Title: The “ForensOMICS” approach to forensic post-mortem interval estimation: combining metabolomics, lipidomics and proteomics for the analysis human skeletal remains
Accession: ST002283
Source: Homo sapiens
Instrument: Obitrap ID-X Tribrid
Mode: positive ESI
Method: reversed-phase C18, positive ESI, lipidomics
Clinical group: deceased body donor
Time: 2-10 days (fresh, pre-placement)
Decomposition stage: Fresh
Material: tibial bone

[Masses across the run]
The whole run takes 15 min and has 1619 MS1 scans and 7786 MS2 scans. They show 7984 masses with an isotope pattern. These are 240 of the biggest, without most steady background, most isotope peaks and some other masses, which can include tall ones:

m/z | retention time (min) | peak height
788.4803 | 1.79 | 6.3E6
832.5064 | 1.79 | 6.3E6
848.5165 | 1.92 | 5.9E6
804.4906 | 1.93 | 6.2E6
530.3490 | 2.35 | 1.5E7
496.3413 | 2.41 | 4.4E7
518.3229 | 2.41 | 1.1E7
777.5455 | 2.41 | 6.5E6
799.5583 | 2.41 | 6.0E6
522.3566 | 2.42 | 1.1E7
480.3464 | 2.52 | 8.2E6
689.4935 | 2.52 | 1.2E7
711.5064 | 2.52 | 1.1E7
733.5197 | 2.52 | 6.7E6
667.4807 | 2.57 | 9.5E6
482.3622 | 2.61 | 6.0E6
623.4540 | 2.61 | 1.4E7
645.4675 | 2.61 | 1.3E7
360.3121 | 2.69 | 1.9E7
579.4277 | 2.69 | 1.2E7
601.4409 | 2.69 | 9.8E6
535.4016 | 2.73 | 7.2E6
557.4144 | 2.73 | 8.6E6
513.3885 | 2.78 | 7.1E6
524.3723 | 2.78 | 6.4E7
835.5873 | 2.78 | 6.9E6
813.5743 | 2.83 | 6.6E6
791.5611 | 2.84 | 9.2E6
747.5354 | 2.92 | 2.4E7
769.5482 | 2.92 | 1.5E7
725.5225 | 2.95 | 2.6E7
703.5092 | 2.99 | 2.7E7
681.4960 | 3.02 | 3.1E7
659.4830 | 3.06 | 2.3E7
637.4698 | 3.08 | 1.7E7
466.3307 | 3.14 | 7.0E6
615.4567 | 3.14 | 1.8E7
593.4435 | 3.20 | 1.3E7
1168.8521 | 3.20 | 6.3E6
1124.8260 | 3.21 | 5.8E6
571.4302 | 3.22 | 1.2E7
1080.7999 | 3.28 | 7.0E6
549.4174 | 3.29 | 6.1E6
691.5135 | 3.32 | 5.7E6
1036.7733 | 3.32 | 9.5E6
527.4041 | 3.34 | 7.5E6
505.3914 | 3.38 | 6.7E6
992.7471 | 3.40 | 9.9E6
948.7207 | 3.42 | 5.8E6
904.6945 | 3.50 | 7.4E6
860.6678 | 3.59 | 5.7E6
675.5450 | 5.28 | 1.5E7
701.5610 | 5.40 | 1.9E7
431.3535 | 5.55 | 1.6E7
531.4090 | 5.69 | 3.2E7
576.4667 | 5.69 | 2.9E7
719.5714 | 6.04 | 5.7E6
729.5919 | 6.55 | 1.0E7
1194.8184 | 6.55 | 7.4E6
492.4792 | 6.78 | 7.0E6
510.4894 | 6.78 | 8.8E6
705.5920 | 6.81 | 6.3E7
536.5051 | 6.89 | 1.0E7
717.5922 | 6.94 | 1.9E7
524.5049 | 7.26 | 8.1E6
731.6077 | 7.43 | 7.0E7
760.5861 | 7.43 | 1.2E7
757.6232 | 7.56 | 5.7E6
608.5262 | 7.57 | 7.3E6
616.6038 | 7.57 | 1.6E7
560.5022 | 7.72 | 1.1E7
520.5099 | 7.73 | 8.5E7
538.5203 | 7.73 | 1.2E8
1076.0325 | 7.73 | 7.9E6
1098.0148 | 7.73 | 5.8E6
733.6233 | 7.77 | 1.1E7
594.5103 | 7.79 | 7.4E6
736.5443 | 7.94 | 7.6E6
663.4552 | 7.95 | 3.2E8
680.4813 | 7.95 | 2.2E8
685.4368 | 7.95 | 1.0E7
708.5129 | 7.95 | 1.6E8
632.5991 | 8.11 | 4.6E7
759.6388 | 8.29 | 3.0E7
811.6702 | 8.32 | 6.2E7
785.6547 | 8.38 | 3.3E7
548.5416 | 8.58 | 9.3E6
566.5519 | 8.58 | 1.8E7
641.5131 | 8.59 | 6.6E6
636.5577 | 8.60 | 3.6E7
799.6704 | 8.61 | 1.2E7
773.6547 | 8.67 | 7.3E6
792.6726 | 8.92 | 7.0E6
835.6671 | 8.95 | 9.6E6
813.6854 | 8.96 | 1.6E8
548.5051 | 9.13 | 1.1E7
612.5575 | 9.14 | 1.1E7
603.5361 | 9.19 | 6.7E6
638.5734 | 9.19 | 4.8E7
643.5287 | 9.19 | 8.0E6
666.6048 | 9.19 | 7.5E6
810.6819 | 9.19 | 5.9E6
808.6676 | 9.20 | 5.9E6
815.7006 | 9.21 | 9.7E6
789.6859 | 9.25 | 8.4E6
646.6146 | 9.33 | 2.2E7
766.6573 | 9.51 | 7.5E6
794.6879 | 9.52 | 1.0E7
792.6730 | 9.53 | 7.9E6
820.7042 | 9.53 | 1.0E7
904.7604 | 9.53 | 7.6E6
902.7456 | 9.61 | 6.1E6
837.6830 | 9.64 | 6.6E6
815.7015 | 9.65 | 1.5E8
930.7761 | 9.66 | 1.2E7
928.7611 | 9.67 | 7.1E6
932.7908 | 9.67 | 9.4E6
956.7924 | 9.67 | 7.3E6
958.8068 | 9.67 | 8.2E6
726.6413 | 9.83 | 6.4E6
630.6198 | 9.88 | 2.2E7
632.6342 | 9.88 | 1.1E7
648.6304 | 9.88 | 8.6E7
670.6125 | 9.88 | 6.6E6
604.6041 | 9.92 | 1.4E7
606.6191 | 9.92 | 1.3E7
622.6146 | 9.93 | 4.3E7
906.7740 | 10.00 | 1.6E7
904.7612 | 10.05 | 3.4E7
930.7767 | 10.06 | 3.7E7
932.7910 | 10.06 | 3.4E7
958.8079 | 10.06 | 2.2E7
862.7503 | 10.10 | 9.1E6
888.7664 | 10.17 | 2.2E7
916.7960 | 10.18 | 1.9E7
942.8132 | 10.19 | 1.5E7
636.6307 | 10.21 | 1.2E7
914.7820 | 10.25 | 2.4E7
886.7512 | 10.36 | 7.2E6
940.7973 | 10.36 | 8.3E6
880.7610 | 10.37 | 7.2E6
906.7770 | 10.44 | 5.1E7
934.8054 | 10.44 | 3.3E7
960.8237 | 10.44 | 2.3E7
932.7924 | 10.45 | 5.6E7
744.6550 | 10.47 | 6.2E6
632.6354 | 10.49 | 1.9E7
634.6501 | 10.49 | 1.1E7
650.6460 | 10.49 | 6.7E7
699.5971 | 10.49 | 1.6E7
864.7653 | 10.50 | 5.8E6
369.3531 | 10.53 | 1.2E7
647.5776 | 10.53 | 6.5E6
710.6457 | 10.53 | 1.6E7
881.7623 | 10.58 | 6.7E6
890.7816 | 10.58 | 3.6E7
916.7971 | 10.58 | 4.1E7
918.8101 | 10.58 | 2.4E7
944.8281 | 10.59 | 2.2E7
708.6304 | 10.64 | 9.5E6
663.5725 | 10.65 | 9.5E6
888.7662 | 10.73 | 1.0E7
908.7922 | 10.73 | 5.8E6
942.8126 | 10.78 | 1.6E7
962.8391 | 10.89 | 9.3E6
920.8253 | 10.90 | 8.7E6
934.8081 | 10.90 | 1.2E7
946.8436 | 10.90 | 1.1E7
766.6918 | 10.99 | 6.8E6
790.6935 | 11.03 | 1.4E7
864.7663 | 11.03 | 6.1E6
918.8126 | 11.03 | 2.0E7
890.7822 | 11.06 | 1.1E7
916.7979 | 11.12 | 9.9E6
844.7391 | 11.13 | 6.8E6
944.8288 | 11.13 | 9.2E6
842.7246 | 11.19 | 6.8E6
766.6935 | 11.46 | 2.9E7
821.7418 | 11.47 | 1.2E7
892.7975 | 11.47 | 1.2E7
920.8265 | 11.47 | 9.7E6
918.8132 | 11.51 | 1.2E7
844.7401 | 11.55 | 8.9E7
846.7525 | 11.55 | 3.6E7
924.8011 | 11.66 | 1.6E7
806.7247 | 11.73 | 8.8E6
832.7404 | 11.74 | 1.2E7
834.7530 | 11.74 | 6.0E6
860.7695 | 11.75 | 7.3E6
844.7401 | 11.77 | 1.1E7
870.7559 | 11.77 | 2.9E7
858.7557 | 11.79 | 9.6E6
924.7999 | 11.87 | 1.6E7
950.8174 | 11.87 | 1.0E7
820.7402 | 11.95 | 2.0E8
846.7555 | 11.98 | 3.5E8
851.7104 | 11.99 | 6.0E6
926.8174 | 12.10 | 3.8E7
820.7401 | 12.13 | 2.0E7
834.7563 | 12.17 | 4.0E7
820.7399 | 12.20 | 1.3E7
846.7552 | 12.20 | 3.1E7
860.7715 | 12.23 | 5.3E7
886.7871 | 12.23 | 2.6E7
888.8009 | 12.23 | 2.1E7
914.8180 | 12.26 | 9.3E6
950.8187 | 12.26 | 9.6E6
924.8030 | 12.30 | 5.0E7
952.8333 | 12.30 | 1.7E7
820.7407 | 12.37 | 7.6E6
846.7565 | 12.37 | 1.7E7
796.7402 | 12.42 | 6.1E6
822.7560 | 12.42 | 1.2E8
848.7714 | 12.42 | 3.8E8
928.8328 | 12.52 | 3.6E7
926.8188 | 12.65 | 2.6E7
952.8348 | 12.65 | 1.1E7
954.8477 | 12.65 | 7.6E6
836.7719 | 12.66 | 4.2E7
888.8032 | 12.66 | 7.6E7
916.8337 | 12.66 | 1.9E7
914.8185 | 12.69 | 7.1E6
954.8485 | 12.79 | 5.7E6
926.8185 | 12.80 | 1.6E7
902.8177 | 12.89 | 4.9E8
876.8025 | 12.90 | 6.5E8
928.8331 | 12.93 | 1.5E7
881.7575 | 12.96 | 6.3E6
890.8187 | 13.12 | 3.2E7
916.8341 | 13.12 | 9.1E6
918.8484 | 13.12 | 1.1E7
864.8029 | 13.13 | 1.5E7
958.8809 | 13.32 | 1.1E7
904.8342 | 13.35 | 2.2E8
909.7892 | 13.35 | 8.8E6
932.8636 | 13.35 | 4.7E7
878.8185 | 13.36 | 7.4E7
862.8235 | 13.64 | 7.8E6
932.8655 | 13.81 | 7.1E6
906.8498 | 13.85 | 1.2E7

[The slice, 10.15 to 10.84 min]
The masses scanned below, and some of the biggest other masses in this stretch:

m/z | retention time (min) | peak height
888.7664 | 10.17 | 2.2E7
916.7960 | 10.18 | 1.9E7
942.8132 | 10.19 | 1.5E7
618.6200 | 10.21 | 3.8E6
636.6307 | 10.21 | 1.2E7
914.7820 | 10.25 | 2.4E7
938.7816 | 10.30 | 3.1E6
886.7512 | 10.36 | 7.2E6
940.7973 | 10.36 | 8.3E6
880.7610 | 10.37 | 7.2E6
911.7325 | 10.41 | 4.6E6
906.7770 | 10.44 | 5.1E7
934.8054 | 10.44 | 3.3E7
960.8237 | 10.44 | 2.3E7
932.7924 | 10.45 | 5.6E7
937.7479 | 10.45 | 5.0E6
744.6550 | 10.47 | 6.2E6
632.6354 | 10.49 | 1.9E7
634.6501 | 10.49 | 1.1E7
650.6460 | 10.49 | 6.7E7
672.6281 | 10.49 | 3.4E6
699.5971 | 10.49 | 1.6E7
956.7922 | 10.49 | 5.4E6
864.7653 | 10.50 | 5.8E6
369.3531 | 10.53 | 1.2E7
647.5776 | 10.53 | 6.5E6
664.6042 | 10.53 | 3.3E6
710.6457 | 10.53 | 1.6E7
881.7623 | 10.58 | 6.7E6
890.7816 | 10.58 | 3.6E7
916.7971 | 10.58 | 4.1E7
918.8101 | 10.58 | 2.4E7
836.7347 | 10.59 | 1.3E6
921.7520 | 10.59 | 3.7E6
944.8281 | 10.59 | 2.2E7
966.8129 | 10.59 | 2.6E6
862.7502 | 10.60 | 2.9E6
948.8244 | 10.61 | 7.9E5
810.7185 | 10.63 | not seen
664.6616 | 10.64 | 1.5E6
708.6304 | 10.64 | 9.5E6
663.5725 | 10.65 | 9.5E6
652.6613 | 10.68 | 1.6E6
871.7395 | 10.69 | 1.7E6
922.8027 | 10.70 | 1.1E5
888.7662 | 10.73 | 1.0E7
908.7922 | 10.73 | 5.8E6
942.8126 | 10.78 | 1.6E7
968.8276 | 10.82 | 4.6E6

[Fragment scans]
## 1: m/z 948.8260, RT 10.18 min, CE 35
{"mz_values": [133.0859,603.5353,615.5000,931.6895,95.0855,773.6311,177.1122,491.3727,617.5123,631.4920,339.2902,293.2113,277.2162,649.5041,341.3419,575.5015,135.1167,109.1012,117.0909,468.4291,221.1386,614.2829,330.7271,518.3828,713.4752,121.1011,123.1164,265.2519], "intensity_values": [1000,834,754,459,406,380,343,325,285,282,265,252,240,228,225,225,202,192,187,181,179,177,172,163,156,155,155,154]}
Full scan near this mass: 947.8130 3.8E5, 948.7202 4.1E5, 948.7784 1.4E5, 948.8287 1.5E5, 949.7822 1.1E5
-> By mass alone: 135.1167 C10H15+, 123.1164 C9H15+, 121.1011 C9H13+, 117.0909 C6H13O2+, 109.1012 C8H13+, 95.0855 C7H11+. The spectrum may be mixed.

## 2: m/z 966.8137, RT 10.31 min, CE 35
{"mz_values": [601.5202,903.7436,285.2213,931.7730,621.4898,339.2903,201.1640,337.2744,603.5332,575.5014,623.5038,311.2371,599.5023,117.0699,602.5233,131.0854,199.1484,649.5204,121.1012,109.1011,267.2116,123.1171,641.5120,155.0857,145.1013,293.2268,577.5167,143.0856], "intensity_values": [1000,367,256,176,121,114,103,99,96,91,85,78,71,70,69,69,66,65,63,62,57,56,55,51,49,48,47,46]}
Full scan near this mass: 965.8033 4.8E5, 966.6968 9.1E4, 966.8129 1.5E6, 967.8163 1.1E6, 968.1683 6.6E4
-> Mass differences fit H2O + NH3 to 931.7730. By mass alone: 155.0857 C12H11+, 131.0854 C10H11+, 123.1171 C9H15+, 121.1012 C9H13+, 117.0699 C9H9+, 109.1011 C8H13+.

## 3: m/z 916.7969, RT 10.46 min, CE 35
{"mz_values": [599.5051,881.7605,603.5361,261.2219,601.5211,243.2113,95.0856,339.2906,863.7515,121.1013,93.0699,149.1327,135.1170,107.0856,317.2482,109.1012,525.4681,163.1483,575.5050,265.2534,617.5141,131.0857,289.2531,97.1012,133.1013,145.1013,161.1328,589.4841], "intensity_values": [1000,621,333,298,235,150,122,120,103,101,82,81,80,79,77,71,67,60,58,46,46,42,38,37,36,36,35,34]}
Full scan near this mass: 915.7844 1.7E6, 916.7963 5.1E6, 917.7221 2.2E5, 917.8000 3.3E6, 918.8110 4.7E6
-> [M+NH4]+ of C57H102O7. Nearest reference: TG 54:4;O; the fit is partial.
Fragment ions:
- 881.7605: C57H101O6+ (loss of H2O + NH3)
- 863.7515: C57H99O5+ (loss of 2 H2O + NH3)
- 601.5211: C39H69O4+
- 599.5051: C39H67O4+
- 589.4841: C37H65O5+
- 339.2906: C21H39O3+
- 265.2534: C18H33O+
- 261.2219: C18H29O+
- 243.2113: C18H27+
- 163.1483: C12H19+
- 149.1327: C11H17+
- 145.1013: C11H13+
- 135.1170: C10H15+
- 97.1012: C7H13+

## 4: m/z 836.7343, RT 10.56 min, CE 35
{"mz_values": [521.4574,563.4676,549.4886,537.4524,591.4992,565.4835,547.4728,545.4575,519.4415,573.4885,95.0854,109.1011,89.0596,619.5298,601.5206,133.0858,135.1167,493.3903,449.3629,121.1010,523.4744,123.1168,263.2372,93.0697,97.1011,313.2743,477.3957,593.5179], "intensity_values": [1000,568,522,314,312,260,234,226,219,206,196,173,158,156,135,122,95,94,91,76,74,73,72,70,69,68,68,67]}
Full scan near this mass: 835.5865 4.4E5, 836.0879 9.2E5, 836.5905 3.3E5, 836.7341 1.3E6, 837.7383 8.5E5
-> Composition C51H98NO7+; not identified further.
Fragment ions:
- 619.5298: C39H71O5+
- 591.4992: C37H67O5+
- 565.4835: C35H65O5+
- 563.4676: C35H63O5+
- 549.4886: C35H65O4+
- 547.4728: C35H63O4+
- 537.4524: C33H61O5+
- 521.4574: C33H61O4+
- 519.4415: C33H59O4+
- 493.3903: C30H53O5+
- 477.3957: C30H53O4+
- 449.3629: C28H49O4+
- 313.2743: C19H37O3+
- 263.2372: C18H31O+
- 135.1167: C10H15+
- 123.1168: C9H15+
- 121.1010: C9H13+
- 109.1011: C8H13+
- 97.1011: C7H13+
- 95.0854: C7H11+
- 93.0697: C7H9+

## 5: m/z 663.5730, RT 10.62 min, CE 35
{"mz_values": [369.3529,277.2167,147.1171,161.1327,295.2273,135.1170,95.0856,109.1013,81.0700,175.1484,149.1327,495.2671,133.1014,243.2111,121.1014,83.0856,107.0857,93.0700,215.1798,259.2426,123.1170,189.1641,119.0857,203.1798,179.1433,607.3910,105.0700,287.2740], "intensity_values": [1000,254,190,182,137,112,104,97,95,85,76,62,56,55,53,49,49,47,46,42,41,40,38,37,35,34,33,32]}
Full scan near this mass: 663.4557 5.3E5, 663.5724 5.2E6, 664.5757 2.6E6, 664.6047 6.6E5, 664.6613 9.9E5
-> C45H75O3+; most likely C45H74O3 as [M+H]+. No structure assigned. Likely class: Steroids and steroid derivatives.
Possible structures for C45H74O3 [M+H]+ (probability):
- CCCCCCCc1ccc(CCCCCCC(=O)OC2CCC3(C)C(=CCC4C3CCC3(C)C(C(C)CCCC(C)C)CCC43)C2)o1, p=10%
- CCCCCc1ccc(CCCCCCCCC(=O)OC2CCC3(C)C(=CCC4C3CCC3(C)C(C(C)CCCC(C)C)CCC43)C2)o1, p=5%
- CCCCCc1oc(CCCCCCC(=O)OC2CCC3(C)C(=CCC4C3CCC3(C)C(C(C)CCCC(C)C)CCC43)C2)c(C)c1C, p=4%
- other, p=81%
Fragment ions:
- 369.3529: C27H45+
- 295.2273: C18H31O3+
- 277.2167: C18H29O2+
- 259.2426: C19H31+
- 243.2111: C18H27+
- 215.1798: C16H23+
- 189.1641: C14H21+
- 175.1484: C13H19+
- 161.1327: C12H17+
- 149.1327: C11H17+
- 147.1171: C11H15+
- 135.1170: C10H15+
- 123.1170: C9H15+
- 121.1014: C9H13+
- 109.1013: C8H13+
- 107.0857: C8H11+
- 95.0856: C7H11+
- 93.0700: C7H9+
- 83.0856: C6H11+
- 81.0700: C6H9+

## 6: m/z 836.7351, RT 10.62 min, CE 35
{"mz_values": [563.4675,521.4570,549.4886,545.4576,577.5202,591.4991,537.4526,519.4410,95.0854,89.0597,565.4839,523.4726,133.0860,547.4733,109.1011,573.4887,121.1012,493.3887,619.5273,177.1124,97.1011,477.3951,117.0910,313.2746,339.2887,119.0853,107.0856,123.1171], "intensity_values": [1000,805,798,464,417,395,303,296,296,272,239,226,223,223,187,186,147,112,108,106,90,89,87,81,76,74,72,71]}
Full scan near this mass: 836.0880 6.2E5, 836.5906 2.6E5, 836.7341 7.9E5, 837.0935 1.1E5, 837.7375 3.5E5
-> Ion formula probably C51H98NO7+. The spectrum may be mixed.
Fragment ions:
- 591.4991: C37H67O5+
- 577.5202: C37H69O4+
- 565.4839: C35H65O5+
- 563.4675: C35H63O5+
- 549.4886: C35H65O4+
- 547.4733: C35H63O4+
- 537.4526: C33H61O5+
- 523.4726: C33H63O4+
- 521.4570: C33H61O4+
- 519.4410: C33H59O4+
- 493.3887: C30H53O5+
- 477.3951: C30H53O4+
- 339.2887: C21H39O3+
- 313.2746: C19H37O3+
- 123.1171: C9H15+
- 121.1012: C9H13+
- 119.0853: C9H11+
- 117.0910: C6H13O2+
- 109.1011: C8H13+
- 107.0856: C8H11+
- 97.1011: C7H13+
- 95.0854: C7H11+

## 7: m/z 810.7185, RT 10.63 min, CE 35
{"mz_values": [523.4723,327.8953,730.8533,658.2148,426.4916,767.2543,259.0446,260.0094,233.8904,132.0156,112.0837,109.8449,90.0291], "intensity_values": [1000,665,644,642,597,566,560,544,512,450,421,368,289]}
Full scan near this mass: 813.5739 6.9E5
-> Ion formula probably C49H96NO7+. This scan alone may not settle the call. Much of the strong signal is not assigned to this ion.

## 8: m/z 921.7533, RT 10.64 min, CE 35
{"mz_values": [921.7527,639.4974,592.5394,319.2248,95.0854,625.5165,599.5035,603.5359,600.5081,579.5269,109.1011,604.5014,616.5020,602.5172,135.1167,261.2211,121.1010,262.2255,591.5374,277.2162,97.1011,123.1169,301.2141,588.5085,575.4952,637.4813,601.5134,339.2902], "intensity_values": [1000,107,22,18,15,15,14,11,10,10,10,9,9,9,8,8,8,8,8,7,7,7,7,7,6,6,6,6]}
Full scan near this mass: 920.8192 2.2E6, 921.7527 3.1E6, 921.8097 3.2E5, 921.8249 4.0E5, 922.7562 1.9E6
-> Elutes with scan 3, and together they fit one molecule, C57H102O7, as [M+NH4]+ there and [M+Na]+ here. The ion is then C57H102NaO7+.
Fragment ions:
- 921.7527: precursor
- 637.4813: C39H66NaO5+
- 625.5165: C39H70NaO4+
- 603.5359: C39H71O4+
- 339.2902: C21H39O3+
- 319.2248: C18H32NaO3+
- 301.2141: C18H30NaO2+
- 277.2162: C18H29O2+
- 261.2211: C18H29O+
- 135.1167: C10H15+
- 123.1169: C9H15+
- 121.1010: C9H13+
- 109.1011: C8H13+
- 97.1011: C7H13+
- 95.0854: C7H11+

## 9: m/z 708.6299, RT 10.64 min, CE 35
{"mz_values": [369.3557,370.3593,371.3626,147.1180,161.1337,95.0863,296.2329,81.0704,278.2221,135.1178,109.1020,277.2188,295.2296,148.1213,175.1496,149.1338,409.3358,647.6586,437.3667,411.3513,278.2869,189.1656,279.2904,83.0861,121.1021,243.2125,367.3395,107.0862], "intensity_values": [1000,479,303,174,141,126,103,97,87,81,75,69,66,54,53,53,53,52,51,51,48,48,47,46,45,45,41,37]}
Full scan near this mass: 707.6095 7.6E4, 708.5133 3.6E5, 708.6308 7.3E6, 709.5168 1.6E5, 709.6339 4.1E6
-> Ion formula probably C47H82NO3+. This scan alone may not settle the call. Much of the strong signal is not assigned to this ion.

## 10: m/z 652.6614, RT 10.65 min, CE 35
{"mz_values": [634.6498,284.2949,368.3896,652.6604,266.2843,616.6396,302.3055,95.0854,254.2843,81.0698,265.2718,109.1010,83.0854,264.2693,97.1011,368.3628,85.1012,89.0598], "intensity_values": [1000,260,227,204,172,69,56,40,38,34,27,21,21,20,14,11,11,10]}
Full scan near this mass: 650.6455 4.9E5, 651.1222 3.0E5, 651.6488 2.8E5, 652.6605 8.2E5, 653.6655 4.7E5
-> Cer 42:0;O2, C42H85NO3, [M+H]+ (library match).
Fragment ions:
- 652.6604: precursor
- 634.6498: C42H84NO2+ (loss of H2O)
- 616.6396: C42H82NO+ (loss of 2 H2O)
- 368.3896: C24H50NO+
- 302.3055: C18H40NO2+
- 284.2949: C18H38NO+
- 266.2843: C18H36N+
- 254.2843: C17H36N+
- 109.1010: C8H13+
- 97.1011: C7H13+
- 95.0854: C7H11+

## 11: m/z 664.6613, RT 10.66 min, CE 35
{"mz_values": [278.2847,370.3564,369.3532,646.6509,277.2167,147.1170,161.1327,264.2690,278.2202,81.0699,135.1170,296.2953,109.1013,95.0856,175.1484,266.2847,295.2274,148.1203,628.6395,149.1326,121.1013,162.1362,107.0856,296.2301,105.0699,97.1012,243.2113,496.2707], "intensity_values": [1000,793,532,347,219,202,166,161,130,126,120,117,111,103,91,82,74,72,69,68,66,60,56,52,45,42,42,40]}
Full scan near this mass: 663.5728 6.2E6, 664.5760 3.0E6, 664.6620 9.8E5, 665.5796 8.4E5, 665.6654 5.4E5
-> C43H86NO3+; most likely C43H85NO3 as [M+H]+. No structure assigned.
Fragment ions:
- 646.6509: C43H84NO2+ (loss of H2O)
- 628.6395: C43H82NO+ (loss of 2 H2O)
- 296.2953: C19H38NO+
- 295.2274: C18H31O3+
- 278.2847: C19H36N+
- 277.2167: C18H29O2+
- 266.2847: C18H36N+
- 264.2690: C18H34N+
- 243.2113: C18H27+
- 175.1484: C13H19+
- 161.1327: C12H17+
- 149.1326: C11H17+
- 147.1170: C11H15+
- 135.1170: C10H15+
- 121.1013: C9H13+
- 109.1013: C8H13+
- 107.0856: C8H11+
- 105.0699: C8H9+
- 97.1012: C7H13+
- 95.0856: C7H11+
- 81.0699: C6H9+

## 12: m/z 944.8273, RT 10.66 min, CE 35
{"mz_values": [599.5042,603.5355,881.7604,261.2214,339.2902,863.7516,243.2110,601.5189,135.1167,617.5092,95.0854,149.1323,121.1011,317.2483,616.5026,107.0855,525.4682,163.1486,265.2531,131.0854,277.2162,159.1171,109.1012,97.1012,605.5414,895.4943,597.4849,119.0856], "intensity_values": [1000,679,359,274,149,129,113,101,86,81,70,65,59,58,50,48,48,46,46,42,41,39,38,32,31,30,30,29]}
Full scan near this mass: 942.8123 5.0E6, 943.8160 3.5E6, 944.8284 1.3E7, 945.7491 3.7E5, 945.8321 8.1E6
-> C59H110NO7+; most likely C59H106O7 as [M+NH4]+. No structure assigned.
Fragment ions:
- 881.7604: C57H101O6+
- 863.7516: C57H99O5+
- 603.5355: C39H71O4+
- 601.5189: C39H69O4+
- 599.5042: C39H67O4+
- 525.4682: C36H61O2+
- 339.2902: C21H39O3+
- 317.2483: C21H33O2+
- 277.2162: C18H29O2+
- 265.2531: C18H33O+
- 261.2214: C18H29O+
- 243.2110: C18H27+
- 163.1486: C12H19+
- 149.1323: C11H17+
- 135.1167: C10H15+
- 131.0854: C10H11+
- 121.1011: C9H13+
- 107.0855: C8H11+
- 95.0854: C7H11+

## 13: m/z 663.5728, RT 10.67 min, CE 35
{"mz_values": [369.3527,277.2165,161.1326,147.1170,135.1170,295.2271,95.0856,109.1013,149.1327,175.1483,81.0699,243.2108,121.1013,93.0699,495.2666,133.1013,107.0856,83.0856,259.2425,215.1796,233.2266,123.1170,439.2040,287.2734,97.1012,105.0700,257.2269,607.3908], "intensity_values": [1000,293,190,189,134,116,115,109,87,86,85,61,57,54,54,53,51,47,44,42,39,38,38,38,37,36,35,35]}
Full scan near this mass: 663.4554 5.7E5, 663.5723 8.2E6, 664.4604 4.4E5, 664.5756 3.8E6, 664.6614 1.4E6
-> C45H75O3+; most likely C45H74O3 as [M+H]+. No structure assigned.
Possible structures for C45H74O3 [M+H]+ (probability):
- CCCCCCCc1ccc(CCCCCCC(=O)OC2CCC3(C)C(=CCC4C3CCC3(C)C(C(C)CCCC(C)C)CCC43)C2)o1, p=10%
- CCCCCc1ccc(CCCCCCCCC(=O)OC2CCC3(C)C(=CCC4C3CCC3(C)C(C(C)CCCC(C)C)CCC43)C2)o1, p=5%
- CCCCCc1oc(CCCCCCC(=O)OC2CCC3(C)C(=CCC4C3CCC3(C)C(C(C)CCCC(C)C)CCC43)C2)c(C)c1C, p=4%
- other, p=81%
Fragment ions:
- 369.3527: C27H45+
- 295.2271: C18H31O3+
- 277.2165: C18H29O2+
- 259.2425: C19H31+
- 243.2108: C18H27+
- 215.1796: C16H23+
- 175.1483: C13H19+
- 161.1326: C12H17+
- 149.1327: C11H17+
- 147.1170: C11H15+
- 135.1170: C10H15+
- 121.1013: C9H13+
- 109.1013: C8H13+
- 107.0856: C8H11+
- 95.0856: C7H11+
- 93.0699: C7H9+
- 83.0856: C6H11+
- 81.0699: C6H9+

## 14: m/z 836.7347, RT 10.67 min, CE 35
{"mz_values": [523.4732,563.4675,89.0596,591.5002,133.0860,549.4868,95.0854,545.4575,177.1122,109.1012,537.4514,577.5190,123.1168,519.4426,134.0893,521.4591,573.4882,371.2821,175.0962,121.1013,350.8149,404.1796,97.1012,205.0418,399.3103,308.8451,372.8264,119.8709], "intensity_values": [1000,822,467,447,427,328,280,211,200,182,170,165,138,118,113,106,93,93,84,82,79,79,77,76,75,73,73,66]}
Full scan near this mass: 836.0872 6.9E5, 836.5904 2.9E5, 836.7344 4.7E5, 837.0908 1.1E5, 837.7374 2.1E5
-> Ion formula probably C51H98NO7+. The spectrum may be mixed.
Fragment ions:
- 591.5002: C37H67O5+
- 577.5190: C37H69O4+
- 563.4675: C35H63O5+
- 549.4868: C35H65O4+
- 537.4514: C33H61O5+
- 523.4732: C33H63O4+
- 519.4426: C33H59O4+
- 399.3103: C23H43O5+
- 175.0962: C8H15O4+
- 123.1168: C9H15+
- 121.1013: C9H13+
- 109.1012: C8H13+
- 97.1012: C7H13+
- 95.0854: C7H11+

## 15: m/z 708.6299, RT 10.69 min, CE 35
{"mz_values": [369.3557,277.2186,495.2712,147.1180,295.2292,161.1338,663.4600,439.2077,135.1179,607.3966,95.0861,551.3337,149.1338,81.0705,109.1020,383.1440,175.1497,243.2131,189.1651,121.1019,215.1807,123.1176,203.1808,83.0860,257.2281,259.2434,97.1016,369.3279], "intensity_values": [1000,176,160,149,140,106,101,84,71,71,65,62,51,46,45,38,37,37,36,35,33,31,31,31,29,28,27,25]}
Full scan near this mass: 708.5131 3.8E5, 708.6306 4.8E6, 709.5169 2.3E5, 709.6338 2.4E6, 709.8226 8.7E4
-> C47H82NO3+; most likely C47H78O3 as [M+NH4]+. No structure assigned. Much of the strong signal is not assigned to this ion.

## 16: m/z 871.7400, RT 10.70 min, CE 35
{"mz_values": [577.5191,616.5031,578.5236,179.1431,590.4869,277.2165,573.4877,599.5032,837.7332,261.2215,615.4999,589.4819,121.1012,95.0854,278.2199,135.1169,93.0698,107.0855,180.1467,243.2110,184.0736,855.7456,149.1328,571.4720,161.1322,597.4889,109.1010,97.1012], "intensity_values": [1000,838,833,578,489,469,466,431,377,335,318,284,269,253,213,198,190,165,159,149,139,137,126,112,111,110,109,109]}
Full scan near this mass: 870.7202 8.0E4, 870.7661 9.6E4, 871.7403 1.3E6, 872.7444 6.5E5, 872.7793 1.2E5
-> C55H99O7+; most likely C55H98O7 as [M+H]+. No structure assigned. Likely class: Glycerolipids. This scan alone may not settle the call.
Fragment ions:
- 615.4999: C39H67O5+
- 599.5032: C39H67O4+
- 597.4889: C39H65O4+
- 589.4819: C37H65O5+
- 577.5191: C37H69O4+
- 573.4877: C37H65O4+
- 571.4720: C37H63O4+
- 277.2165: C18H29O2+
- 261.2215: C18H29O+
- 243.2110: C18H27+
- 179.1431: C12H19O+
- 161.1322: C12H17+
- 149.1328: C11H17+
- 135.1169: C10H15+
- 121.1012: C9H13+
- 109.1010: C8H13+
- 107.0855: C8H11+
- 97.1012: C7H13+
- 95.0854: C7H11+
- 93.0698: C7H9+

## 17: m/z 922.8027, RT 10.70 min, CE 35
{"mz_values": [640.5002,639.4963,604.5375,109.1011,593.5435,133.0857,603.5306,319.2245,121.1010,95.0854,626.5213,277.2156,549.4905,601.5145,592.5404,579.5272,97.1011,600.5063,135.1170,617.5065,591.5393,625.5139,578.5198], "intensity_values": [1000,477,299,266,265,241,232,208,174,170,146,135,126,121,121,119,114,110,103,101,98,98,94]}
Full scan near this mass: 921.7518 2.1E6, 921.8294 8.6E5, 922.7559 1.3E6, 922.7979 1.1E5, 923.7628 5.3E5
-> By mass alone: 135.1170 C10H15+, 121.1010 C9H13+, 109.1011 C8H13+, 97.1011 C7H13+, 95.0854 C7H11+. The spectrum may be mixed.

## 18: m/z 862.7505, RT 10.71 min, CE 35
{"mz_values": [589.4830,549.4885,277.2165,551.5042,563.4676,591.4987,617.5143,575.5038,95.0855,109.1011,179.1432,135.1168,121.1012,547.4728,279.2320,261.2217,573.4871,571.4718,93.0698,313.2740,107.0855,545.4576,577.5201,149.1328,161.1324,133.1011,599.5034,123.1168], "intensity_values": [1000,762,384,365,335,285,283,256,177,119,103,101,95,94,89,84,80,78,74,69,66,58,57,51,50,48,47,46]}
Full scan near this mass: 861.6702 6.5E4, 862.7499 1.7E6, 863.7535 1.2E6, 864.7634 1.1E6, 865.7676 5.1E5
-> Ion formula probably C53H100NO7+.
Fragment ions:
- 617.5143: C39H69O5+
- 591.4987: C37H67O5+
- 589.4830: C37H65O5+
- 577.5201: C37H69O4+
- 575.5038: C37H67O4+
- 573.4871: C37H65O4+
- 563.4676: C35H63O5+
- 551.5042: C35H67O4+
- 549.4885: C35H65O4+
- 547.4728: C35H63O4+
- 545.4576: C35H61O4+
- 313.2740: C19H37O3+
- 279.2320: C18H31O2+
- 277.2165: C18H29O2+
- 261.2217: C18H29O+
- 179.1432: C12H19O+
- 161.1324: C12H17+
- 149.1328: C11H17+
- 135.1168: C10H15+
- 123.1168: C9H15+
- 121.1012: C9H13+
- 109.1011: C8H13+
- 107.0855: C8H11+
- 95.0855: C7H11+
- 93.0698: C7H9+

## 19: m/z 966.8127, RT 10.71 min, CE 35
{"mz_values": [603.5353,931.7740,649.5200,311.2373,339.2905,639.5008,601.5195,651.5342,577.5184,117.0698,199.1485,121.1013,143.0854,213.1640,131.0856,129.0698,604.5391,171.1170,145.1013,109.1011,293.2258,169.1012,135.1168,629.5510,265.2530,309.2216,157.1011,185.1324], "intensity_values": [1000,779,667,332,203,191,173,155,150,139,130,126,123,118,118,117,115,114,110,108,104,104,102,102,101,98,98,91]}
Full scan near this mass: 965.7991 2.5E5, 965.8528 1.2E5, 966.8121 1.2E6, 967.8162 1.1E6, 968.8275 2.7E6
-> Ion formula probably C59H109NNaO7+. Another ion of the same compound would help confirm this.
Fragment ions:
- 651.5342: C41H72NaO4+
- 629.5510: C41H73O4+
- 603.5353: C39H71O4+
- 601.5195: C39H69O4+
- 339.2905: C21H39O3+
- 311.2373: C22H31O+
- 309.2216: C22H29O+
- 293.2258: C22H29+
- 265.2530: C18H33O+
- 213.1640: C16H21+
- 199.1485: C15H19+
- 185.1324: C14H17+
- 171.1170: C13H15+
- 169.1012: C13H13+
- 157.1011: C12H13+
- 145.1013: C11H13+
- 143.0854: C11H11+
- 135.1168: C10H15+
- 131.0856: C10H11+
- 129.0698: C10H9+
- 121.1013: C9H13+
- 117.0698: C9H9+
- 109.1011: C8H13+

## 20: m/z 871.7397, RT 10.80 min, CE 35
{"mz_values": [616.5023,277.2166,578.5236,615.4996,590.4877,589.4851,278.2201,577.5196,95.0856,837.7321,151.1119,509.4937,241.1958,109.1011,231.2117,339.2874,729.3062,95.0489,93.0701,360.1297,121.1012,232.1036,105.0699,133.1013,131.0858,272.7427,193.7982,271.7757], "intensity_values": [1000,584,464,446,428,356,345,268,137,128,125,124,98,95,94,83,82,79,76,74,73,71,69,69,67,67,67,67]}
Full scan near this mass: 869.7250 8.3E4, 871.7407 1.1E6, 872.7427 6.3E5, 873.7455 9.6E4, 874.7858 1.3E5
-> Ion formula probably C55H99O7+.

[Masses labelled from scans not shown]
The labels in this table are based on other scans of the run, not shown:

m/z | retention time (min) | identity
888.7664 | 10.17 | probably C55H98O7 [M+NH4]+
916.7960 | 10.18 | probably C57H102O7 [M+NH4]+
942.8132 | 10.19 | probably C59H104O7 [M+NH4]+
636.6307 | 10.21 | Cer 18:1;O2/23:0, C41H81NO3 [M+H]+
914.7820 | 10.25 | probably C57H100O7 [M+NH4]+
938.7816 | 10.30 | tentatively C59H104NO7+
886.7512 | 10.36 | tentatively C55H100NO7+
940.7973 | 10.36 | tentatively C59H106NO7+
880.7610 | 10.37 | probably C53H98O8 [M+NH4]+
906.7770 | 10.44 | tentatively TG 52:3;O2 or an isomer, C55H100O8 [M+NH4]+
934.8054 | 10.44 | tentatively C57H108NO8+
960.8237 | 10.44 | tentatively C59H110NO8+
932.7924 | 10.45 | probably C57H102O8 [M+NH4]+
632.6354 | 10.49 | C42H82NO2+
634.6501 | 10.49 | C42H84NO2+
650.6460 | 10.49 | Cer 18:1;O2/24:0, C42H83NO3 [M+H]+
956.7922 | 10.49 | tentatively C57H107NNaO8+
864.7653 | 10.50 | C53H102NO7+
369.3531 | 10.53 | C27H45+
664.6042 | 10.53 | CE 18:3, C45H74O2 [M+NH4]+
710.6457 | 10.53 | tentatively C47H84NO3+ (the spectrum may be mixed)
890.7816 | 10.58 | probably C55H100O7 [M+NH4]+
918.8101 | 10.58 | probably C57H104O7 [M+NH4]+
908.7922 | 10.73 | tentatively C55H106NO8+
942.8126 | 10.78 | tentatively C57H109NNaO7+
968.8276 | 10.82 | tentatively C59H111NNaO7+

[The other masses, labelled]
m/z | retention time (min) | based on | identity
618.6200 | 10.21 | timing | probably [M+H-H2O]+ of the molecule that gives 636.6307 (Cer 18:1;O2/23:0)
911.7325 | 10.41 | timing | probably [M+Na]+ of the molecule that gives 906.7770 (tentatively TG 52:3;O2 or an isomer)
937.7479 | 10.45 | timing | probably [M+Na]+ of the molecule that gives 932.7924 (C57H102O8)
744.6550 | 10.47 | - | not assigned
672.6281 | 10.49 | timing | probably [M+Na]+ of the molecule that gives 650.6460 (Cer 18:1;O2/24:0)
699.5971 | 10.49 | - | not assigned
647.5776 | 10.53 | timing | probably [M+H]+ of the molecule that gives 664.6042 (CE 18:3)
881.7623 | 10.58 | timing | probably [M+H-H2O]+ of the molecule that gives 916.7971 (tentatively TG 54:4;O or an isomer)
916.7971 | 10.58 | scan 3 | tentatively TG 54:4;O or an isomer, C57H102O7 [M+NH4]+
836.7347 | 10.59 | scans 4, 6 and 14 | C51H98NO7+
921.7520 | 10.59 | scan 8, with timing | probably [M+Na]+ of the molecule that gives 916.7971 (tentatively TG 54:4;O or an isomer)
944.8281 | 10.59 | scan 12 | probably C59H106O7 [M+NH4]+
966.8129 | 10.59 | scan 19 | tentatively C59H109NNaO7+
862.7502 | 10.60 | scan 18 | tentatively C53H100NO7+
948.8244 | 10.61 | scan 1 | not assigned
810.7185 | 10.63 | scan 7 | tentatively C49H96NO7+ (the spectrum may be mixed) (not in the survey scan, so doubtful)
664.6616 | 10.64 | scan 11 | probably C43H85NO3 [M+H]+
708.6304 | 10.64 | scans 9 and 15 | probably C47H78O3 [M+NH4]+ (the spectrum may be mixed)
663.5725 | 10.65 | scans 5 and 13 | probably C45H74O3 [M+H]+
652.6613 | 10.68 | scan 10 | putatively Cer 42:0;O2, C42H85NO3 [M+H]+
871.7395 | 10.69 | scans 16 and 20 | probably C55H98O7 [M+H]+
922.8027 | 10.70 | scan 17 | not assigned
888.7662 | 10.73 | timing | probably [M+NH4]+ of the molecule that gives 871.7395 (C55H98O7)

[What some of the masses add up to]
- At 10.21 min, 2 masses probably come from one molecule, Cer 18:1;O2/23:0 (C41H81NO3): 636.6307 [M+H]+ and 618.6200 [M+H-H2O]+.
- At 10.44 min, 2 masses probably come from one molecule, tentatively TG 52:3;O2 or an isomer (C55H100O8): 906.7770 [M+NH4]+ and 911.7325 [M+Na]+.
- At 10.45 min, 2 masses probably come from one molecule, C57H102O8: 932.7924 [M+NH4]+ and 937.7479 [M+Na]+.
- At 10.49 min, 2 masses probably come from one molecule, Cer 18:1;O2/24:0 (C42H83NO3): 650.6460 [M+H]+ and 672.6281 [M+Na]+.
- At 10.53 min, 2 masses probably come from one molecule, CE 18:3 (C45H74O2): 664.6042 [M+NH4]+ and 647.5776 [M+H]+.
- At 10.58 min, 3 masses probably come from one molecule, tentatively TG 54:4;O or an isomer (C57H102O7): 916.7971 [M+NH4]+, 921.7520 [M+Na]+ and 881.7623 [M+H-H2O]+.
- At 10.69 min, 2 masses probably come from one molecule, C55H98O7: 871.7395 [M+H]+ and 888.7662 [M+NH4]+.